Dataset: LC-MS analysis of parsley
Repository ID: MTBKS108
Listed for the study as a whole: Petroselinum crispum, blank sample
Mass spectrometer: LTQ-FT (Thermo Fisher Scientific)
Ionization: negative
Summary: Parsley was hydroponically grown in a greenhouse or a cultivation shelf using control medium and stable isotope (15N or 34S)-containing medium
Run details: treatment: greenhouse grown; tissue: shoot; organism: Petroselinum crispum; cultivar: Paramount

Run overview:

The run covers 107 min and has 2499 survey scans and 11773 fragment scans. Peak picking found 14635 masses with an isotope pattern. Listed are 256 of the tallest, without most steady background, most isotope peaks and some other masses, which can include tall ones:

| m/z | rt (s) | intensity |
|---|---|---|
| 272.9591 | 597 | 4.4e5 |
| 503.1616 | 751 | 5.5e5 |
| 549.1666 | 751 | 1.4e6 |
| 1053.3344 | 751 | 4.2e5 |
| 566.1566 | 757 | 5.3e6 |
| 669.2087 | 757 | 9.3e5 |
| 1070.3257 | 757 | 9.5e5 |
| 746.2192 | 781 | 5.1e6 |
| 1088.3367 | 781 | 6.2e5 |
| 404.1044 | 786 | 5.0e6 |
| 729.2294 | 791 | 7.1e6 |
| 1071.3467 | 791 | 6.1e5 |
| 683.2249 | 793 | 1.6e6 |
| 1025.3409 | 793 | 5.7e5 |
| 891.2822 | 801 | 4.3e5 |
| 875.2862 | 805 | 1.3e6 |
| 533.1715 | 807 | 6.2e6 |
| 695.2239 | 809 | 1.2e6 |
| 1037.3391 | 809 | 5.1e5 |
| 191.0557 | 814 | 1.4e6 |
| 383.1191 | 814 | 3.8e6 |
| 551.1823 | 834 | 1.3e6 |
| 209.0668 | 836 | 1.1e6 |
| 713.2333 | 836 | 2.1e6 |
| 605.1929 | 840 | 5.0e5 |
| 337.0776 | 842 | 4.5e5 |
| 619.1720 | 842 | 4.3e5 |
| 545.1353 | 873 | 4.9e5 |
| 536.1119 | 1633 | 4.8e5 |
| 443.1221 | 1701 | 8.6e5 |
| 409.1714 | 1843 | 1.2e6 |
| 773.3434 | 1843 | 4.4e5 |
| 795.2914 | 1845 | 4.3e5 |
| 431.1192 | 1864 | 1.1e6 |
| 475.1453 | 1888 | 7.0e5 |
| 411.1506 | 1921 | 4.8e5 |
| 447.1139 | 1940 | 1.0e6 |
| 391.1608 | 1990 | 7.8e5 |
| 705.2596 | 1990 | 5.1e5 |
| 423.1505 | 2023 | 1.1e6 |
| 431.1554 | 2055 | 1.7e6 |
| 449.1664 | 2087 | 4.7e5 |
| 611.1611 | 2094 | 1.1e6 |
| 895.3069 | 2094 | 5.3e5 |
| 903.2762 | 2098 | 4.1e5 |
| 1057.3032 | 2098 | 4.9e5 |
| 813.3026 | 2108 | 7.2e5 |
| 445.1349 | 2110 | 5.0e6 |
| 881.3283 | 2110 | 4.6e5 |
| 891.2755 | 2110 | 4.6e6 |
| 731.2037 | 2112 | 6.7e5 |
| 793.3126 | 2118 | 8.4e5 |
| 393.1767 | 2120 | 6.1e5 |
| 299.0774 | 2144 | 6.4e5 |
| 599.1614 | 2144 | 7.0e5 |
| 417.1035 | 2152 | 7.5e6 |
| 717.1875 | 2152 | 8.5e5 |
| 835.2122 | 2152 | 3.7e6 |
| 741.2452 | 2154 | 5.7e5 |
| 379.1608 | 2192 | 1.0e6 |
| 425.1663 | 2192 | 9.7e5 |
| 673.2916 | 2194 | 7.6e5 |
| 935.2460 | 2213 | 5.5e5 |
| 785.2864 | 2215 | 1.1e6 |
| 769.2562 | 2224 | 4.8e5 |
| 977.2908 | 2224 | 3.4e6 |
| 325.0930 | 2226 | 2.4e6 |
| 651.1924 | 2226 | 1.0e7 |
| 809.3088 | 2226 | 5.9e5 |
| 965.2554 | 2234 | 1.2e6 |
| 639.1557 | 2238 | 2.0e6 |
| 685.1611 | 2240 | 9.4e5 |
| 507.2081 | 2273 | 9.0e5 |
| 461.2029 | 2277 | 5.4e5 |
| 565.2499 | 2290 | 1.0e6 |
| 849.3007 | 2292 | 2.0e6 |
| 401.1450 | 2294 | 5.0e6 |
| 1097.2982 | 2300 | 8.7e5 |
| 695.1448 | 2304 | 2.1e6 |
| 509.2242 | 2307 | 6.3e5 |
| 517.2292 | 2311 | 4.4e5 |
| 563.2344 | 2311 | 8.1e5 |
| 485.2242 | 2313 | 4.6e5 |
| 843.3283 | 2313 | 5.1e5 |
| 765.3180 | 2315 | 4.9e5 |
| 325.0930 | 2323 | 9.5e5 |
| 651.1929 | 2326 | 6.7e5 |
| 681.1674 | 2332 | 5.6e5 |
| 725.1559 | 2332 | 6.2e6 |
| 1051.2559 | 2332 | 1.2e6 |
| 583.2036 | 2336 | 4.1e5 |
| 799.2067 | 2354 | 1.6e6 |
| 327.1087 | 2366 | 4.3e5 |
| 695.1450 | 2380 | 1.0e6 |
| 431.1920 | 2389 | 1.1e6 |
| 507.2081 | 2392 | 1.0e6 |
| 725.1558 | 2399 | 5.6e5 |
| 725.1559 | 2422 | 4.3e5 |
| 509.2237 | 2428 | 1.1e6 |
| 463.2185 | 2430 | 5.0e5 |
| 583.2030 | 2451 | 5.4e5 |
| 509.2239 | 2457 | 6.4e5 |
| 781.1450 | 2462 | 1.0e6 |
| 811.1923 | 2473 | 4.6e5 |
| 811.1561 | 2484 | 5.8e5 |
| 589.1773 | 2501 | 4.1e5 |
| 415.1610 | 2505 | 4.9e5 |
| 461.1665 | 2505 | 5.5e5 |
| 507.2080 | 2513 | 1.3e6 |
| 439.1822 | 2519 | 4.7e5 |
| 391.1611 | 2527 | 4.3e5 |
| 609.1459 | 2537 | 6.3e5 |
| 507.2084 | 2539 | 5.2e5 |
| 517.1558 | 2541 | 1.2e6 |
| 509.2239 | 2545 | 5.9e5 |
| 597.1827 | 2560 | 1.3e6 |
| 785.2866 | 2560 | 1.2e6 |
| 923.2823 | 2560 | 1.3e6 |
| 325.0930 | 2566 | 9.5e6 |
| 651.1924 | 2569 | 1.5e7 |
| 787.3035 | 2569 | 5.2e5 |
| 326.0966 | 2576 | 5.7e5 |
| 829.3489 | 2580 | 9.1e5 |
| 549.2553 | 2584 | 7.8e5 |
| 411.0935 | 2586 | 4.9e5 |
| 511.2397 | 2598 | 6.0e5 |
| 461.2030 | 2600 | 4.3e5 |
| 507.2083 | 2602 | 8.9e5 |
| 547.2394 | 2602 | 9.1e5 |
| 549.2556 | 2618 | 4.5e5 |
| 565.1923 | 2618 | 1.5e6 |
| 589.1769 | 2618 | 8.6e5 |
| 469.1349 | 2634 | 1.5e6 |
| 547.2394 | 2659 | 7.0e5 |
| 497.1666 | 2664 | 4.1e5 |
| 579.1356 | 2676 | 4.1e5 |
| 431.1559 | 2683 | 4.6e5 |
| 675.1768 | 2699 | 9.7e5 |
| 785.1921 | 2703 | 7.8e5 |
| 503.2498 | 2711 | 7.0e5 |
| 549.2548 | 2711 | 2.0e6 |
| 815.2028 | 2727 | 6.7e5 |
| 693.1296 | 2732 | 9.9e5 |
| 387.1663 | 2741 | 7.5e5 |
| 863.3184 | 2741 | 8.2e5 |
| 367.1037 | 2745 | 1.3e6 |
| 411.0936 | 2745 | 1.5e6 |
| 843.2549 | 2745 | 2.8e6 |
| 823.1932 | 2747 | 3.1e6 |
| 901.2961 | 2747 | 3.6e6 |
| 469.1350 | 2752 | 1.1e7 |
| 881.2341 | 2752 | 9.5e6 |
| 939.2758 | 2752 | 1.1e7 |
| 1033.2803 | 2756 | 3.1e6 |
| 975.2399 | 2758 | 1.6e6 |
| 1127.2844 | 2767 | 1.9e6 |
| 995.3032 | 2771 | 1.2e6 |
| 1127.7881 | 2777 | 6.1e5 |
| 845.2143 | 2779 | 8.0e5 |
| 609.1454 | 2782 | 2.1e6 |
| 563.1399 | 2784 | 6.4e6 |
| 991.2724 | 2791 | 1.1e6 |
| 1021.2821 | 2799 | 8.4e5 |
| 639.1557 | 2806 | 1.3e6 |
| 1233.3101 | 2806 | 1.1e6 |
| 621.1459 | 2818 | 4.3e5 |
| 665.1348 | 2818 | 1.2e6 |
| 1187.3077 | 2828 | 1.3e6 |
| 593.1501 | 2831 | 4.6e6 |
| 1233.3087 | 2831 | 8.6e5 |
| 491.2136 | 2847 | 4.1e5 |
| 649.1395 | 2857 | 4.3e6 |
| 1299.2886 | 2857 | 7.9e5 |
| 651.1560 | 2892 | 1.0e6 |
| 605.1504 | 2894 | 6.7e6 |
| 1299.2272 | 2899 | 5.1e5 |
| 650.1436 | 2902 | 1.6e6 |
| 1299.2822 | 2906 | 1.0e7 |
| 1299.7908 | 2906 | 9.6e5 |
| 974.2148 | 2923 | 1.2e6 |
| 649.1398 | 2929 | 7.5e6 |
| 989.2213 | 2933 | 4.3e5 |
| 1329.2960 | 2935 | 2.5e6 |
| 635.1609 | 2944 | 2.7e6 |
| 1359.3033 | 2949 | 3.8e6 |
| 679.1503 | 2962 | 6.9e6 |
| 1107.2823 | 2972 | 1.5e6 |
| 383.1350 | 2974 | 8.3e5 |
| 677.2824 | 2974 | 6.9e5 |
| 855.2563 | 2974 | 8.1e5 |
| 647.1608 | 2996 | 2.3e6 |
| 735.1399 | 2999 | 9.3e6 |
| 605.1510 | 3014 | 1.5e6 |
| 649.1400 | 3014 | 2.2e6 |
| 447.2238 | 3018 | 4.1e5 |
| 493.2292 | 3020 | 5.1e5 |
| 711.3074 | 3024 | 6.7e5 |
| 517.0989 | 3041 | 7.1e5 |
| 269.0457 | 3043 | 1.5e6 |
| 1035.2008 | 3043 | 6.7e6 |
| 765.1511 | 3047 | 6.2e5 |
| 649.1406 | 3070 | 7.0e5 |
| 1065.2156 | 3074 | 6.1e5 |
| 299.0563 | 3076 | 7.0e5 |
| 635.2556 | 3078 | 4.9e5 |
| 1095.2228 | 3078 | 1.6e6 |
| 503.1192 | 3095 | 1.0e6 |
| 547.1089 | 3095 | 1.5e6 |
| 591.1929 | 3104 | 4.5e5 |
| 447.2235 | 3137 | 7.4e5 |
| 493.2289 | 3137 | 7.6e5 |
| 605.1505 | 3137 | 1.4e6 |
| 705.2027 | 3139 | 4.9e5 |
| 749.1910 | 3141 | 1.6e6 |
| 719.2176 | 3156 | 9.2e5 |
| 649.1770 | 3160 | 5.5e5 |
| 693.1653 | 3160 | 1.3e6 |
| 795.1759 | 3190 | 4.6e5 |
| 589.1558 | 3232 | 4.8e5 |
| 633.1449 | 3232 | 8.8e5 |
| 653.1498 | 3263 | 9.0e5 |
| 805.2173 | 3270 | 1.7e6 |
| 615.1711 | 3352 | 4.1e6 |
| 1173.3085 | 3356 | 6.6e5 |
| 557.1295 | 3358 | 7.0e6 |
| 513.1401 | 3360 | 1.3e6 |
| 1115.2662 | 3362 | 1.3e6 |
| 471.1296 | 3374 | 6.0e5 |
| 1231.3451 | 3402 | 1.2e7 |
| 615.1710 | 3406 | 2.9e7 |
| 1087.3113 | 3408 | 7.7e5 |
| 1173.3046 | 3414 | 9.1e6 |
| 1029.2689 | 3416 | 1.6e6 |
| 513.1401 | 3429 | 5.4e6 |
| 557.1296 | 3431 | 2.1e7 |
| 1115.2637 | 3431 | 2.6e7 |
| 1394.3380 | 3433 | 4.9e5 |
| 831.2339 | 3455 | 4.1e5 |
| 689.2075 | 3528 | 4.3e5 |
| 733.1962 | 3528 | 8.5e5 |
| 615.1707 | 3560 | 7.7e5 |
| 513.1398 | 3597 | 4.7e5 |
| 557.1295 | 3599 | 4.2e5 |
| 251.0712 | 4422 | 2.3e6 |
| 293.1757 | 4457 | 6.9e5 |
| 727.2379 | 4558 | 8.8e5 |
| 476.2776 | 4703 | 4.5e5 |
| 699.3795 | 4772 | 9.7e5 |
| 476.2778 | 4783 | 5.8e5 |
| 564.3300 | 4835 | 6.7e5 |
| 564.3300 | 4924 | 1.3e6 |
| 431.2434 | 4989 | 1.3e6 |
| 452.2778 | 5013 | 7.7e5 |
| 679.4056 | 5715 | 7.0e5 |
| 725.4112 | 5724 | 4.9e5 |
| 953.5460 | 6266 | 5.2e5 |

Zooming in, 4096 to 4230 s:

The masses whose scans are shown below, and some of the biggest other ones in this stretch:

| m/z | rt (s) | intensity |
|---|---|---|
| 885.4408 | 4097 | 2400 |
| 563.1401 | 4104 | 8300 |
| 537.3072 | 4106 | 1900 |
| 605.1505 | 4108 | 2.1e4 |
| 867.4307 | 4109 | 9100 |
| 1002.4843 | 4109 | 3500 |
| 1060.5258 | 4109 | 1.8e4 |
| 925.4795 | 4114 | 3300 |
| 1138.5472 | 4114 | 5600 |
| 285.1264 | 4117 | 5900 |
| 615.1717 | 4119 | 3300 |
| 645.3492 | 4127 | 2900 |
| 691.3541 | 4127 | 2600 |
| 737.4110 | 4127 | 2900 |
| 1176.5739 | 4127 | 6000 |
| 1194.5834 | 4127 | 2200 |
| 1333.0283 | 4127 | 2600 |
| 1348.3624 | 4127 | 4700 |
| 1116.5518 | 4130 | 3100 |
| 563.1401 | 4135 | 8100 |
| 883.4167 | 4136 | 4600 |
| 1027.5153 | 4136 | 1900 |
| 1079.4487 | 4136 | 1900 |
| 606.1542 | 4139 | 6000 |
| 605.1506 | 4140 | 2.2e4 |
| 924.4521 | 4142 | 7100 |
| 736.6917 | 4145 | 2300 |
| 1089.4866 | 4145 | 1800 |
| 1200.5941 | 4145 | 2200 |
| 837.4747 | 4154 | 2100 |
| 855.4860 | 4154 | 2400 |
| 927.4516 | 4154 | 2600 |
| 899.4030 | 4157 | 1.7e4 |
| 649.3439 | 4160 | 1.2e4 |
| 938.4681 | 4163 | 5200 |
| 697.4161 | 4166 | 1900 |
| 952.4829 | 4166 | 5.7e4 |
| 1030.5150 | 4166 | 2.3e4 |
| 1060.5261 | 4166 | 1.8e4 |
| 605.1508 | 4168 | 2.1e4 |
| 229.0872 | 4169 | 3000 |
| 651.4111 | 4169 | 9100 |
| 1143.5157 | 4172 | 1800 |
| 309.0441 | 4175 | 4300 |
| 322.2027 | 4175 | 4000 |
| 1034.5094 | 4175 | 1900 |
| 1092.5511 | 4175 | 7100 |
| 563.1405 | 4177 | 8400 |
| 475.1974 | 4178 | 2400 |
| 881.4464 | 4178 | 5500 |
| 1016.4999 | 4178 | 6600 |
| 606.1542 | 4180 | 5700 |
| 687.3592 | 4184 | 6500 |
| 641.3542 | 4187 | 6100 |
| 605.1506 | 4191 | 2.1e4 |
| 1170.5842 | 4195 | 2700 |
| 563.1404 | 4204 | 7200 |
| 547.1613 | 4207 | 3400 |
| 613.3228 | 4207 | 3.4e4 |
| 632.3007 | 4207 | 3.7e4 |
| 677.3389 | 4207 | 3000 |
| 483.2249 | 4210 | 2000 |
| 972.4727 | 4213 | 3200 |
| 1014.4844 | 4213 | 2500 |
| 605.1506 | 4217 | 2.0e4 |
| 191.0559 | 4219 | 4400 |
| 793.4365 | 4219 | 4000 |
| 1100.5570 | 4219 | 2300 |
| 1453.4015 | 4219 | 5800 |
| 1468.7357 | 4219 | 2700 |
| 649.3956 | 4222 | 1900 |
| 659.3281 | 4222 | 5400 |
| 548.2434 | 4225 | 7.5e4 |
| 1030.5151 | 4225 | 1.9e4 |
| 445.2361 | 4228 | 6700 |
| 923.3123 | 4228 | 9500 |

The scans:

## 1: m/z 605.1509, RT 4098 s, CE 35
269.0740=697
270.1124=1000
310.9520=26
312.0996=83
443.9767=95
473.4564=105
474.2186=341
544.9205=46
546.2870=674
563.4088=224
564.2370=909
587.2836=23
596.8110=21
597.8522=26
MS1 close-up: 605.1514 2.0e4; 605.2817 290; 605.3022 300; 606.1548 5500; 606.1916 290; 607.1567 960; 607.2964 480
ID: Tentative composition C28H29O15-. A better scan would help confirm this. Much of the strong signal is not assigned to this ion.

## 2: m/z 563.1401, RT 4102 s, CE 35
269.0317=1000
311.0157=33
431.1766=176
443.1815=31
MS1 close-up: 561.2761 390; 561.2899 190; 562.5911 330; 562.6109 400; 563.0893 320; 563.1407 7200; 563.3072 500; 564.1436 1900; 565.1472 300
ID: Ion formula C26H27O14-; adduct and structure open. A better scan would help confirm this.

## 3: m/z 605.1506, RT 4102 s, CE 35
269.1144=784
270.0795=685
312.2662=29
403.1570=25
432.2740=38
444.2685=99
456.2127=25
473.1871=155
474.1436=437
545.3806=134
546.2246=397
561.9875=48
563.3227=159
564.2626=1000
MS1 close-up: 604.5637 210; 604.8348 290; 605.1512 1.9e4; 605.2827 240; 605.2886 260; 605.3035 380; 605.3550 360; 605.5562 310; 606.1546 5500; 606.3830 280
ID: Ion formula C28H29O15-; adduct and structure open. A better scan would help confirm this. Much of the strong signal is not assigned to this ion.

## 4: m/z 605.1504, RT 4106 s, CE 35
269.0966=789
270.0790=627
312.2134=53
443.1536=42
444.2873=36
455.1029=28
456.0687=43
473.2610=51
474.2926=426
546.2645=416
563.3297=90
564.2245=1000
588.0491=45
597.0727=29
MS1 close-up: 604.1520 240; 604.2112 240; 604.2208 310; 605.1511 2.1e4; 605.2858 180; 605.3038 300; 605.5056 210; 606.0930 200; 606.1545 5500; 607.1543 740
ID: Tentative composition C28H29O15-. Much of the strong signal is not assigned to this ion.

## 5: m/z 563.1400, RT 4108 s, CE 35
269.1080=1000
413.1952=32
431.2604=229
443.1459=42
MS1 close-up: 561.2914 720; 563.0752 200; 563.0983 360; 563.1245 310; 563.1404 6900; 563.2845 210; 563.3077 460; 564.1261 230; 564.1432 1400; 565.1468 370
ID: Ion formula C26H27O14-; adduct and structure open. A better scan would help confirm this. Much of the strong signal is not assigned to this ion.

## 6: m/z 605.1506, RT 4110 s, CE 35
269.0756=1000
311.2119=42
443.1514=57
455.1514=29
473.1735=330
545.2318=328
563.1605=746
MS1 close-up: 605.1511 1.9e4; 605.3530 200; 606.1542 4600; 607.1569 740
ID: Tentative composition C28H29O15-. A better scan would help confirm this. Much of the strong signal is not assigned to this ion.

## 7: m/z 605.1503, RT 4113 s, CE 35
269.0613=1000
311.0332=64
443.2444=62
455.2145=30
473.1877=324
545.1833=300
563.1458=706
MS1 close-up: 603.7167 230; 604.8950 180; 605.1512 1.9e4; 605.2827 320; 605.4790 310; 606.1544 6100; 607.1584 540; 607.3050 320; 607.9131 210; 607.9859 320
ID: Tentative composition C28H29O15-. A better scan would help confirm this.

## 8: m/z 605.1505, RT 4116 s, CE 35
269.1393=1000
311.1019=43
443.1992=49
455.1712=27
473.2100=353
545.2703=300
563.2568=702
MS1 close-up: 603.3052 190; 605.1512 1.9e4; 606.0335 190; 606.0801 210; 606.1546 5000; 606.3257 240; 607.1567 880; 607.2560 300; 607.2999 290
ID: Ion formula C28H29O15-; adduct and structure open. A better scan would help confirm this. Much of the strong signal is not assigned to this ion.

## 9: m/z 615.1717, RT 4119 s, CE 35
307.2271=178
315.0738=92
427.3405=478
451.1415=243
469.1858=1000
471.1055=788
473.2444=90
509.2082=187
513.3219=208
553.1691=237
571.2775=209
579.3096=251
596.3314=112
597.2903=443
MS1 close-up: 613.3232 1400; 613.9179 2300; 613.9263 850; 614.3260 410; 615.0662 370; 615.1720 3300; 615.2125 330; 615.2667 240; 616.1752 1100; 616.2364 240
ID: Tentative composition C30H31O14-.

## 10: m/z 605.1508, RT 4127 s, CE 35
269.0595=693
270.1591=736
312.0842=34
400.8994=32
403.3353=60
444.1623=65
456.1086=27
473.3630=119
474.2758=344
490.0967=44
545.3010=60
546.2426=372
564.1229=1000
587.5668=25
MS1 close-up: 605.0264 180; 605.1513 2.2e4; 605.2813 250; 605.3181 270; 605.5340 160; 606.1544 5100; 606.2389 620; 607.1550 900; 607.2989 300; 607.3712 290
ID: Tentative composition C28H29O15-. A better scan would help confirm this. Much of the strong signal is not assigned to this ion.

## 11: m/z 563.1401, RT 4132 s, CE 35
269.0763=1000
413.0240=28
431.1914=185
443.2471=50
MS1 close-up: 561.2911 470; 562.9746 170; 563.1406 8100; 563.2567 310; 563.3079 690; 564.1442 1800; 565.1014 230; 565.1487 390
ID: Ion formula C26H27O14-; adduct and structure open. A better scan would help confirm this. Much of the strong signal is not assigned to this ion.

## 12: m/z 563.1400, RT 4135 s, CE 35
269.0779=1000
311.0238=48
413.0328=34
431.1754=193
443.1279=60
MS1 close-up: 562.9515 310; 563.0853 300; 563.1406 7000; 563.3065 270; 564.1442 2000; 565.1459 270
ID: Ion formula C26H27O14-; adduct and structure open. A better scan would help confirm this. Much of the strong signal is not assigned to this ion.

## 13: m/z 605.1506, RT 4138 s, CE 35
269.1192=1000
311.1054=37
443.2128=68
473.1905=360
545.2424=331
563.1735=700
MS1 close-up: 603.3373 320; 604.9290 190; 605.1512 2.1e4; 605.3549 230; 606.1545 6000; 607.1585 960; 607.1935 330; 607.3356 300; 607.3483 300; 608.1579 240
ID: Tentative composition C28H29O15-. A better scan would help confirm this. Much of the strong signal is not assigned to this ion.

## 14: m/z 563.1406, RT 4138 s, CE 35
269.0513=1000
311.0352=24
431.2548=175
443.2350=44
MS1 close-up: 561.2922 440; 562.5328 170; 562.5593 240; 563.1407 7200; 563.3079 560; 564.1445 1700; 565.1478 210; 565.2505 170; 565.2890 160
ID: Ion C26H27O14-, likely [M-H]- of C26H28O14; structure open.
Peak formulas, by exact mass: 269.0513 = C8H13O10-
Ranked candidates for C26H28O14 [M-H]-: Apiin, O=c1cc(-c2ccc(O)cc2)oc2cc(OC3OC(CO)C(O)C(O)C3OC3OCC(O)(CO)C3O)cc(O)c12 (0.29); O=c1cc(-c2ccc(O)cc2)oc2cc(OC3OC(CO)C(OC4OCC(O)(CO)C4O)C(O)C3O)cc(O)c12 (0.07); O=c1cc(-c2ccc(OC3OC(CO)C(OC4OC(CO)C(O)C4O)C(O)C3O)cc2)oc2cc(O)cc(O)c12 (0.05); O=c1cc(-c2ccc(O)cc2)oc2cc(OC3OC(CO)C(O)C(O)C3OC3OCC(O)C(O)C3O)cc(O)c12 (0.04); lucidin 3-O-beta-primveroside, O=C1c2ccccc2C(=O)c2c1cc(OC1OC(COC3OCC(O)C(O)C3O)C(O)C(O)C1O)c(CO)c2O (0.03); none of these (0.52)

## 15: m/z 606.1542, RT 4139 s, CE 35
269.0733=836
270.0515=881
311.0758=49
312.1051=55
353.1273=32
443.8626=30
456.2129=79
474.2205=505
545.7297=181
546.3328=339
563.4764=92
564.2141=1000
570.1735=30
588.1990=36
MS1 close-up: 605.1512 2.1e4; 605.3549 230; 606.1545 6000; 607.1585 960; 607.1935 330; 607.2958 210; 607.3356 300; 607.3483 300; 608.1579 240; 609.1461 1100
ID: Tentative composition C28H29O15-. What was isolated is the M+1 isotope of that ion.

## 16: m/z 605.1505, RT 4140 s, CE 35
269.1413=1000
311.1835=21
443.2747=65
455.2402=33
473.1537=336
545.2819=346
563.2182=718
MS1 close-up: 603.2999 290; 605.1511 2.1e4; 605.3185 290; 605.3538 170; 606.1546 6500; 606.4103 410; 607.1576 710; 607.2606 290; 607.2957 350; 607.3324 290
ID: Tentative composition C28H29O15-. A better scan would help confirm this. Much of the strong signal is not assigned to this ion.

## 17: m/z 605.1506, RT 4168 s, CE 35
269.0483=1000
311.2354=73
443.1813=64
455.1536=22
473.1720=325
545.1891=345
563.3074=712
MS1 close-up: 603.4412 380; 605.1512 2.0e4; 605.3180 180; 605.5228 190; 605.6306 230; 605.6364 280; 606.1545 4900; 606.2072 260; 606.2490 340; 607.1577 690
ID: Tentative composition C28H29O15-. A better scan would help confirm this. Much of the strong signal is not assigned to this ion.

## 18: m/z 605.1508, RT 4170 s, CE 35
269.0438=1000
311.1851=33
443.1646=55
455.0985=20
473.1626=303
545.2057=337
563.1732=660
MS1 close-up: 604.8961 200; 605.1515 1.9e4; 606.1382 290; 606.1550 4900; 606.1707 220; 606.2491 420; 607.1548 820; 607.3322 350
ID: Tentative composition C28H29O15-. A better scan would help confirm this. Much of the strong signal is not assigned to this ion.

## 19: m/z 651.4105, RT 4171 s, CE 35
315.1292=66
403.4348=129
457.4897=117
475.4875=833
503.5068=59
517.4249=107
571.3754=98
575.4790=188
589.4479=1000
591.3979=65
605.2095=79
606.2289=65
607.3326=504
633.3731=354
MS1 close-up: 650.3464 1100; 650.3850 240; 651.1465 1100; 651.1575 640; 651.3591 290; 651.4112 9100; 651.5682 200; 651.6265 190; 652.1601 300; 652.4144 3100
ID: Tentative composition C36H59O10-. Much of the strong signal is not assigned to this ion.

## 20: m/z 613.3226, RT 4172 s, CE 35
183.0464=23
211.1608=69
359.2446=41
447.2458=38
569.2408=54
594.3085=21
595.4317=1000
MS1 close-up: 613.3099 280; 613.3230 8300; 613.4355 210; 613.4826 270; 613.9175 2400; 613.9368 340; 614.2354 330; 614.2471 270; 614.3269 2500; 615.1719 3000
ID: Tentative composition C31H49O12-. A better scan would help confirm this. Much of the strong signal is not assigned to this ion.

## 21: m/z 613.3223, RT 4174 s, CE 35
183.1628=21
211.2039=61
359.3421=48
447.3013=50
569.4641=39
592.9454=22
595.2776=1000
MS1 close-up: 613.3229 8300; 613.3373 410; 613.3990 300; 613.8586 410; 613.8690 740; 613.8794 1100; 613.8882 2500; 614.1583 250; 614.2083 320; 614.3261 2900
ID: Tentative composition C31H49O12-. A better scan would help confirm this. Much of the strong signal is not assigned to this ion.

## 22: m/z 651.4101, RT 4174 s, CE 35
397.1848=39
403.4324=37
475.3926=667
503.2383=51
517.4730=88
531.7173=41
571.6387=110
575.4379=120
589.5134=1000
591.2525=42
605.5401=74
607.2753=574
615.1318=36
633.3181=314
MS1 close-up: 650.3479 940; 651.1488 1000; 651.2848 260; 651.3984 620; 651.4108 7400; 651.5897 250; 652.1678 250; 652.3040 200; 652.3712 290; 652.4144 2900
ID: Tentative composition C36H59O10-. Much of the strong signal is not assigned to this ion.

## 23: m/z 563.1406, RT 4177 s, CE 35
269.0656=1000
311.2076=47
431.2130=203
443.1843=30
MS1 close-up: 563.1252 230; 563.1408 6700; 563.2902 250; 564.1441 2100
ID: Tentative composition C26H27O14-.
Peak formulas, by exact mass: 269.0656 = C12H13O7-
Ranked candidates for C26H28O14 [M-H]-: Schaftoside, O=c1cc(-c2ccc(O)cc2)oc2c(C3OCC(O)C(O)C3O)c(O)c(C3OC(CO)C(O)C(O)C3O)c(O)c12 (0.11); Apiin, O=c1cc(-c2ccc(O)cc2)oc2cc(OC3OC(CO)C(O)C(O)C3OC3OCC(O)(CO)C3O)cc(O)c12 (0.03); none of these (0.86)

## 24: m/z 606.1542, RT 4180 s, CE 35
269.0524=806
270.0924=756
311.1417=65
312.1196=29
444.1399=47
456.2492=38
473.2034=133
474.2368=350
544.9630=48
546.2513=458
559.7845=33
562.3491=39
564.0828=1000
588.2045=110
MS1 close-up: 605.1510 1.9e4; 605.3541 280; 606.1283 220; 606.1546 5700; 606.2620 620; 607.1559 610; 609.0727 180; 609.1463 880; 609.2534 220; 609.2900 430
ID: Tentative composition C28H29O15-. What was isolated is the M+1 isotope of that ion.

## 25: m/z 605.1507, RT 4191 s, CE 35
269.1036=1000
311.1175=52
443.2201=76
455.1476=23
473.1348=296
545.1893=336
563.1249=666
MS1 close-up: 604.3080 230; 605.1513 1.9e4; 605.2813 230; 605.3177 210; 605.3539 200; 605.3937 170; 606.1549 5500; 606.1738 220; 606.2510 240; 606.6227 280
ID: Tentative composition C28H29O15-. A better scan would help confirm this. Much of the strong signal is not assigned to this ion.

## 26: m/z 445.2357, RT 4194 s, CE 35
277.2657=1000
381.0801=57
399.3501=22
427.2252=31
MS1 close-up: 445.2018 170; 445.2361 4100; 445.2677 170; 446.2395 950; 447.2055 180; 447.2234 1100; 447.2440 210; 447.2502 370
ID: Ranked ion formulas (unconfirmed): C22H38O7P-, score 0.79; C24H33N2O6-, score 0.09. The first would be C22H39O7P as [M-H]-.

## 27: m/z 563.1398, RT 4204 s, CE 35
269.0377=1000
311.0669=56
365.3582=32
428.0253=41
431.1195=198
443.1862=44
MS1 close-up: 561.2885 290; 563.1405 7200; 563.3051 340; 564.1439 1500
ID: Ion formula C26H27O14-; adduct and structure open. A better scan would help confirm this.

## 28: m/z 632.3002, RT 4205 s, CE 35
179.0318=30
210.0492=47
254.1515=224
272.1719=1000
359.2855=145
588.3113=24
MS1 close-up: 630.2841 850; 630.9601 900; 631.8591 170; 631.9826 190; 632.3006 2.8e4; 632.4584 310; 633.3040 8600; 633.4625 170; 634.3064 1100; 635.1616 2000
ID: No annotation.

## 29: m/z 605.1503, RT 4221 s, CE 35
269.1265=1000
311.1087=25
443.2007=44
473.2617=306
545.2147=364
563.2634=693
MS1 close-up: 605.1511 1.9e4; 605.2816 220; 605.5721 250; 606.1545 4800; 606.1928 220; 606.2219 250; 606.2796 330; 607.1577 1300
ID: Tentative composition C28H29O15-. A better scan would help confirm this. Much of the strong signal is not assigned to this ion.

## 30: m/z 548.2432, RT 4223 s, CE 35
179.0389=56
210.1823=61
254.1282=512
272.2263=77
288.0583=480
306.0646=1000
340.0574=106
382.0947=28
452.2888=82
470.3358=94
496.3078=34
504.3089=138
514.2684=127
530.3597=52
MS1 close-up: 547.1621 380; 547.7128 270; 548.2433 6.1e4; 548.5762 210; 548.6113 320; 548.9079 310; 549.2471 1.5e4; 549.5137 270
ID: Ranked ion formulas (unconfirmed): C20H43N3O10PS-, score 0.22.

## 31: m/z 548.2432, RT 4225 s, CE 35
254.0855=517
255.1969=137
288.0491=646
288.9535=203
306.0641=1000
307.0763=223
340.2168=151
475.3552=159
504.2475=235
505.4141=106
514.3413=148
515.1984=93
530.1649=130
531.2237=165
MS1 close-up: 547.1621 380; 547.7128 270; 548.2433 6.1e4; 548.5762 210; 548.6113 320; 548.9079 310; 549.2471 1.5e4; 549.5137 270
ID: Ranked ion formulas (unconfirmed): C27H38N3O7S-, score 0.27.

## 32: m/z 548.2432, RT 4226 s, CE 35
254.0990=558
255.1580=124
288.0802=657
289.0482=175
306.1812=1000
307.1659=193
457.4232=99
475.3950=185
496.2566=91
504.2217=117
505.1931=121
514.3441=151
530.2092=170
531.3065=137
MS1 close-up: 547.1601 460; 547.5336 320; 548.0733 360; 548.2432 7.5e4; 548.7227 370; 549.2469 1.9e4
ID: Ranked ion formulas (unconfirmed): C27H38N3O7S-, score 0.15.

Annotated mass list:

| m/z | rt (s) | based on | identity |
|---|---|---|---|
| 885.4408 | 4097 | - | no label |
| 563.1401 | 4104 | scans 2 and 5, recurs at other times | probably C26H27O14- (perhaps background, or a peak's tail) |
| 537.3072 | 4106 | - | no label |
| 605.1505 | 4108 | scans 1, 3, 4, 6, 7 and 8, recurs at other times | tentatively C28H29O15- (the spectrum may be mixed) (perhaps background, or a peak's tail) |
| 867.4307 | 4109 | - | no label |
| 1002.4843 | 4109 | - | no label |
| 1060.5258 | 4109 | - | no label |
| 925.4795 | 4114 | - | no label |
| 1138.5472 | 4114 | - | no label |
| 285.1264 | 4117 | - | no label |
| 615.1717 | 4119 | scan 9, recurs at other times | tentatively C30H31O14- (perhaps background, or a peak's tail) |
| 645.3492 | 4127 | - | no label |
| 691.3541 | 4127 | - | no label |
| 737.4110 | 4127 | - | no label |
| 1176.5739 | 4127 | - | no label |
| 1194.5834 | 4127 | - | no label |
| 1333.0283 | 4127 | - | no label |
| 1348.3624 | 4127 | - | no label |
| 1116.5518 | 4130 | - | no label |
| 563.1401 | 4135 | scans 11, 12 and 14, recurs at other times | probably C26H28O14 [M-H]- (perhaps background, or a peak's tail) |
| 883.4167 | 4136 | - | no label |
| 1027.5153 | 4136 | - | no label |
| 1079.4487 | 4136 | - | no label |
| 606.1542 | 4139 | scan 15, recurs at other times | perhaps an isotope peak of C28H29O15- (perhaps background, or a peak's tail) |
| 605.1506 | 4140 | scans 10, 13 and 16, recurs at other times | tentatively C28H29O15- (the spectrum may be mixed) (perhaps background, or a peak's tail) |
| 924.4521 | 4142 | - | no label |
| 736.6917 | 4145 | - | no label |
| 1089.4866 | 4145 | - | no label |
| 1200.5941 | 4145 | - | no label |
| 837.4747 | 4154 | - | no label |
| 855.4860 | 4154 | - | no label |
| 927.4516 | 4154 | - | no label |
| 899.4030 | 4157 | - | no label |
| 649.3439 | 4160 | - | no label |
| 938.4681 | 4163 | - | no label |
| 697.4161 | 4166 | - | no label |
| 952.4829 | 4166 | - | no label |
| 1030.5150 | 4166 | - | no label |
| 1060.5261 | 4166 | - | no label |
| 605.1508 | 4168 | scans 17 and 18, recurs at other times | tentatively C28H29O15- (the spectrum may be mixed) (perhaps background, or a peak's tail) |
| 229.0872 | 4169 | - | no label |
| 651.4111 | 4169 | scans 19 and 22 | tentatively C36H59O10- (the spectrum may be mixed) |
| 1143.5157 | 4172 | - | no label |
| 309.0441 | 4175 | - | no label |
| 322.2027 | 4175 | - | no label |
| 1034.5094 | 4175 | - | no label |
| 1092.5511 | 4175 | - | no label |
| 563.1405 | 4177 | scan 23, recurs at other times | tentatively C26H27O14- (perhaps background, or a peak's tail) |
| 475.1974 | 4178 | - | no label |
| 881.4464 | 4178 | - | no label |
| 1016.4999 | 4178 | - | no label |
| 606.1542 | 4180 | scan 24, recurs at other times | perhaps an isotope peak of C28H29O15- (perhaps background, or a peak's tail) |
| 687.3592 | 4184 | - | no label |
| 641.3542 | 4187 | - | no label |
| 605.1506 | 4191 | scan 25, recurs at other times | tentatively C28H29O15- (the spectrum may be mixed) (perhaps background, or a peak's tail) |
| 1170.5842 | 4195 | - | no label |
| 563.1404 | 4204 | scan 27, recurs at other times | probably C26H27O14- (perhaps background, or a peak's tail) |
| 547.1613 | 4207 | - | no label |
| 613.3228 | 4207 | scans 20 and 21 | tentatively C31H49O12- (the spectrum may be mixed) |
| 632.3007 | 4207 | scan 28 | no label |
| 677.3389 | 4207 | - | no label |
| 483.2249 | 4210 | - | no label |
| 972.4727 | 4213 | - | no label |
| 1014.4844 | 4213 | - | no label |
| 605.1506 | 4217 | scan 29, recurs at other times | tentatively C28H29O15- (the spectrum may be mixed) (perhaps background, or a peak's tail) |
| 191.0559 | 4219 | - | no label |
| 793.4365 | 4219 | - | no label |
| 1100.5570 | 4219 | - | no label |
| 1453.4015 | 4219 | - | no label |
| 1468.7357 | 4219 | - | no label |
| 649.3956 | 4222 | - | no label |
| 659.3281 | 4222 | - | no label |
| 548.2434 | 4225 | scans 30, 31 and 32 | no label |
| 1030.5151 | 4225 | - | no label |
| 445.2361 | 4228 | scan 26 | no label |
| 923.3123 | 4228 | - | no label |